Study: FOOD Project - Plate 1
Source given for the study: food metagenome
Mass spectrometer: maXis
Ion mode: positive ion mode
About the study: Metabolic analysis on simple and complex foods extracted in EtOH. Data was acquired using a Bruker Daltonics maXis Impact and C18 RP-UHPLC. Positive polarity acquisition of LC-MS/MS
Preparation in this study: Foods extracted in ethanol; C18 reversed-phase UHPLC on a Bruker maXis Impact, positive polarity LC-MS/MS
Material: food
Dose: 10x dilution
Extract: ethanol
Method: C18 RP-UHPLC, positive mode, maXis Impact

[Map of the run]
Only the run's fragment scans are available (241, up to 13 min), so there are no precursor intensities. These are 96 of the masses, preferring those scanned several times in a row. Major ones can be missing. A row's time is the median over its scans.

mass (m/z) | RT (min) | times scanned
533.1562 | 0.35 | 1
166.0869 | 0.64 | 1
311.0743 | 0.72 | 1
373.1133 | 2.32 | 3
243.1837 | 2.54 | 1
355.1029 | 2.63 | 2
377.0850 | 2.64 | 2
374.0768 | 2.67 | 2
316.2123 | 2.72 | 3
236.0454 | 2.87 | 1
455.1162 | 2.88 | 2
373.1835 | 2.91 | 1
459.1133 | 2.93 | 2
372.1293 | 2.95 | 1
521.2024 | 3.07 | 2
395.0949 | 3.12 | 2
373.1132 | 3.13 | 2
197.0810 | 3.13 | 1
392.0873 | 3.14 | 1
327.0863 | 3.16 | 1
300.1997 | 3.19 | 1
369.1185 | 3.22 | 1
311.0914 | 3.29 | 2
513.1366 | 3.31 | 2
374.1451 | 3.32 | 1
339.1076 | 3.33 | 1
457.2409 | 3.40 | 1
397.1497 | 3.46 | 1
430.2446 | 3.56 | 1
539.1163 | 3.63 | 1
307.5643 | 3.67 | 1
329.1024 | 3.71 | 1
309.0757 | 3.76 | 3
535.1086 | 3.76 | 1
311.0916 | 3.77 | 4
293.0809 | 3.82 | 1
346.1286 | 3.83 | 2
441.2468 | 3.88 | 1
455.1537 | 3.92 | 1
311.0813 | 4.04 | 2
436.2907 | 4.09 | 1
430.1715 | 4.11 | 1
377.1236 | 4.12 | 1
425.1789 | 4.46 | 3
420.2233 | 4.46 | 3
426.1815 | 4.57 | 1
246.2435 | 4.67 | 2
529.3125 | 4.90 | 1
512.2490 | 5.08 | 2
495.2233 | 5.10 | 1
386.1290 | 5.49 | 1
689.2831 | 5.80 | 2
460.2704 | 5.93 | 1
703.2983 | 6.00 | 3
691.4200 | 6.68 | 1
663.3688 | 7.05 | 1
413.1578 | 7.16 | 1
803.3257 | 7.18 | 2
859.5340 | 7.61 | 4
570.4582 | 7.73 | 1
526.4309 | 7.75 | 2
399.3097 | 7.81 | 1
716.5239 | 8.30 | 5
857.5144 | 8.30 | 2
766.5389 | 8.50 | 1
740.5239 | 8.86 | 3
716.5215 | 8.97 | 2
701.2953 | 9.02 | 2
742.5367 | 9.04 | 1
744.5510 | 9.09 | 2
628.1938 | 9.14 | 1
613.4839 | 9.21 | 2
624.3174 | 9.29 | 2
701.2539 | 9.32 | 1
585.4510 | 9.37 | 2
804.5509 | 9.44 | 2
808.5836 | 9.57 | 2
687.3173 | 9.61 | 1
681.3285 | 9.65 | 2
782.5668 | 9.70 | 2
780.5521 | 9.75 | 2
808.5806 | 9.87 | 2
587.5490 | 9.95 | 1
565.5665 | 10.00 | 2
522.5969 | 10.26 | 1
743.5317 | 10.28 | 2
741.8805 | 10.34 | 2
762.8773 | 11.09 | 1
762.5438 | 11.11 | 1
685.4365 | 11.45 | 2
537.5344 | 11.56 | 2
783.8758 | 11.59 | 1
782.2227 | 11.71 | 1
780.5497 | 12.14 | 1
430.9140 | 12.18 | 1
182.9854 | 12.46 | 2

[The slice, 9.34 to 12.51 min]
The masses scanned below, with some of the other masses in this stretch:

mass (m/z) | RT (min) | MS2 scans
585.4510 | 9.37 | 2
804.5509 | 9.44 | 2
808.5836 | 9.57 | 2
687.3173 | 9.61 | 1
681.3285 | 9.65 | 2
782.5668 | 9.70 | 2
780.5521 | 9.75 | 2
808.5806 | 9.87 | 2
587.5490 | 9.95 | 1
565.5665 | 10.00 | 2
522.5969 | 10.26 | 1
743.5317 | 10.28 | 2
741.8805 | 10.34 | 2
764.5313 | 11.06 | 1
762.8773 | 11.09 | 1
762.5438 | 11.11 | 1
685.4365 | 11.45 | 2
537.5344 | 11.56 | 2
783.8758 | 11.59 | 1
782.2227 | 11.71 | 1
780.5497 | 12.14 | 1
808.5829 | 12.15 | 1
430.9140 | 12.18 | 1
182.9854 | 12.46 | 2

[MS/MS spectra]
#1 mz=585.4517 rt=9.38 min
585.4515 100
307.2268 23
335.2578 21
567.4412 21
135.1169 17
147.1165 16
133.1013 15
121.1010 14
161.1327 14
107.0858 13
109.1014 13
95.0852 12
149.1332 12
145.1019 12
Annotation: Composition C37H61O5+; not identified further. (p = 1.00). Class: Glycerolipids.
Peak formulas, by exact mass:
95.0852 C7H11+
107.0858 C8H11+
109.1014 C8H13+
121.1010 C9H13+
133.1013 C10H13+
135.1169 C10H15+
145.1019 C11H13+
147.1165 C11H15+
149.1332 C11H17+
161.1327 C12H17+
307.2268 C19H31O3+
335.2578 C21H35O3+
567.4412 C37H59O4+
585.4515 C37H61O5+ (precursor)

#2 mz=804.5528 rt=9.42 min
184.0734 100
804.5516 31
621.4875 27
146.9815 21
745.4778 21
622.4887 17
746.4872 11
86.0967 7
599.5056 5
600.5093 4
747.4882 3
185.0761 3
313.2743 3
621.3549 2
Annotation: Lipid PC 38:7 (C46H78NO8P, [M+H]+); chains and positions are not fixed. (p = 0.94).
Peak formulas, by exact mass:
86.0967 C5H12N+
184.0734 C5H15NO4P+
599.5056 C39H67O4+
745.4778 C43H70O8P+
746.4872 C43H71O8P+•
804.5516 C46H79NO8P+ (precursor)

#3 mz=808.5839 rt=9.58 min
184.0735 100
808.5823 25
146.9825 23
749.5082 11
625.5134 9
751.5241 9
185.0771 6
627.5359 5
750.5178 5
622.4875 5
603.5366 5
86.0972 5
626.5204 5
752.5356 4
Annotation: Tentatively the lipid PC 38:5 (C46H82NO8P, [M+H]+). This ion alone may not settle the call. (p = 0.65).
Peak formulas, by exact mass:
86.0972 C5H12N+
184.0735 C5H15NO4P+
603.5366 C39H71O4+
627.5359 C41H71O4+
808.5823 C46H83NO8P+ (precursor)

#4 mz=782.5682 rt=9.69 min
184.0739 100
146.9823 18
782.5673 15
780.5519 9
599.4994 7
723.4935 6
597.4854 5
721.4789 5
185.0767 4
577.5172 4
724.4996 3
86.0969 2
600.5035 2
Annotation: Tentative composition C44H81NO8P+. (p = 0.70). Class: Glycerophospholipids.
Peak formulas, by exact mass:
184.0739 C5H15NO4P+
597.4854 C32H70O7P+
723.4935 C41H72O8P+
782.5673 C44H81NO8P+ (precursor)

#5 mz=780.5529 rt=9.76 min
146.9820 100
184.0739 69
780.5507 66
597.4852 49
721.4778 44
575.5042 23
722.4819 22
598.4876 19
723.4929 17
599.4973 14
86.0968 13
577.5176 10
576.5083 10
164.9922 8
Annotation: Likely formula C42H80NO8P ([M+Na]+, ion C42H80NNaO8P+). (p = 0.74). Class: Glycerophospholipids.
Peak formulas, by exact mass:
86.0968 C5H12N+
146.9820 C2H5NaO4P+
164.9922 C2H7NaO5P+
721.4778 C39H71NaO8P+
723.4929 C39H73NaO8P+
780.5507 C42H80NNaO8P+ (precursor)

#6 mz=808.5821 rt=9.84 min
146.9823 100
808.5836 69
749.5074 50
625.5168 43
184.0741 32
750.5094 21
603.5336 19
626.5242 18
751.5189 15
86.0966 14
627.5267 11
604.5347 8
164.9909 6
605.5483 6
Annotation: Composition C44H84NNaO8P+; not identified further. (p = 0.95). Class: Glycerophospholipids.
Peak formulas, by exact mass:
86.0966 C5H12N+
146.9823 C2H5NaO4P+
626.5242 C35H74NNaO4P+
749.5074 C41H75NaO8P+
808.5836 C44H84NNaO8P+ (precursor)

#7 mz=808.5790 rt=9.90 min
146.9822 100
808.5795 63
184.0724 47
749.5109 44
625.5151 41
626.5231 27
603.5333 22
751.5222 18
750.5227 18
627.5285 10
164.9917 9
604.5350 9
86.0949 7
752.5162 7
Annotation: Composition C44H84NNaO8P+; not identified further. (p = 0.95). Class: Glycerophospholipids.
Peak formulas, by exact mass:
146.9822 C2H5NaO4P+
164.9917 C2H7NaO5P+
626.5231 C35H74NNaO4P+
749.5109 C41H75NaO8P+
808.5795 C44H84NNaO8P+ (precursor)

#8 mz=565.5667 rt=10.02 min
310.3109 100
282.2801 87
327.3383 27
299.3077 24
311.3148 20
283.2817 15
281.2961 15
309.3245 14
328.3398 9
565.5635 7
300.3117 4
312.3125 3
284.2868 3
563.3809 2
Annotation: [M+H]+ of C36H72N2O2; probably N-[2-(hexadecanoylamino)ethyl]octadecanamide, CCCCCCCCCCCCCCCCCC(=O)NCCNC(=O)CCCCCCCCCCCCCCC or a near isomer. (p = 0.73). Class: Fatty Acyls.
Peak formulas, by exact mass:
281.2961 C18H37N2+
282.2801 C18H36NO+
310.3109 C20H40NO+
327.3383 C20H43N2O+
565.5635 C36H73N2O2+ (precursor)

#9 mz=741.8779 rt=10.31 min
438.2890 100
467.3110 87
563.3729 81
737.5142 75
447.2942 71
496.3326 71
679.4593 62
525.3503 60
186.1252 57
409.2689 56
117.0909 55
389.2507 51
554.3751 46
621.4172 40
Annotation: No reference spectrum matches. Formula: undetermined. Low-mass fragments fit 117.0909 C6H13O2+.

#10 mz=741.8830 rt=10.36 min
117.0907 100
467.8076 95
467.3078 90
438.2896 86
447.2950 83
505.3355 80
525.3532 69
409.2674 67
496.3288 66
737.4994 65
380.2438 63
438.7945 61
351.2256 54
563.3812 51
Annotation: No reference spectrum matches. Formula: undetermined.

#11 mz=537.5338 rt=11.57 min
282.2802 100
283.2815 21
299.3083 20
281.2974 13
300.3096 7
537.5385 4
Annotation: Tentatively N-[2-(hexadecanoylamino)ethyl]hexadecanamide, CCCCCCCCCCCCCCCC(=O)NCCNC(=O)CCCCCCCCCCCCCCC or a related isomer (C34H68N2O2, [M+H]+). This scan alone may not settle the call. (p = 0.57).
Peak formulas, by exact mass:
282.2802 C18H36NO+
537.5385 C34H69N2O2+ (precursor)

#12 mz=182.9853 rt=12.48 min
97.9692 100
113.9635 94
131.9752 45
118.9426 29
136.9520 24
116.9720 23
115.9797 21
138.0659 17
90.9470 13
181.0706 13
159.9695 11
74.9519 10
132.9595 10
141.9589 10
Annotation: Likely inorganic or metal-containing ion. (p = 0.80)

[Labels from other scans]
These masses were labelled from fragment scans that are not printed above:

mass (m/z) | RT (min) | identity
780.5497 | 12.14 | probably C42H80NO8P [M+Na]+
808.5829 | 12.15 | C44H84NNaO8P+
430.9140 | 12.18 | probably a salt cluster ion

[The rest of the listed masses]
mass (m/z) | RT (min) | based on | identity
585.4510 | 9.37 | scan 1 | C37H61O5+
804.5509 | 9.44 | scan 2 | PC 38:7, C46H78NO8P [M+H]+
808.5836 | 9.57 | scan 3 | tentatively PC 38:5, C46H82NO8P [M+H]+
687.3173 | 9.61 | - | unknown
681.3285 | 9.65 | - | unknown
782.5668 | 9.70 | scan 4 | tentatively C44H81NO8P+
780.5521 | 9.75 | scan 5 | probably C42H80NO8P [M+Na]+
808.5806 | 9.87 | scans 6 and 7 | C44H84NNaO8P+
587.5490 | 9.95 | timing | probably [M+Na]+ of the molecule that gives 565.5665 (likely N-[2-(hexadecanoylamino)ethyl]octadecanamide or an isomer), usually a lab contaminant
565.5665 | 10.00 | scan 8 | likely N-[2-(hexadecanoylamino)ethyl]octadecanamide or an isomer, C36H72N2O2 [M+H]+, usually a lab contaminant
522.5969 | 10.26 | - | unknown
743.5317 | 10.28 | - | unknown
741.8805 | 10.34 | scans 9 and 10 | unknown
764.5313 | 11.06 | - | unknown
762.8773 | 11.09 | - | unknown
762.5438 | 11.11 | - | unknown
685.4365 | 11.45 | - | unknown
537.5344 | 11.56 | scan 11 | tentatively N-[2-(hexadecanoylamino)ethyl]hexadecanamide or an isomer, C34H68N2O2 [M+H]+, usually a lab contaminant
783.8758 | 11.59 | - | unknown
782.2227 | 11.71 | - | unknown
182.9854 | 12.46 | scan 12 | probably an inorganic or metal-containing ion

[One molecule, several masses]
- At 10.00 min, 2 masses probably come from one molecule, likely N-[2-(hexadecanoylamino)ethyl]octadecanamide or an isomer (C36H72N2O2), usually a lab contaminant: 565.5665 [M+H]+ and 587.5490 [M+Na]+.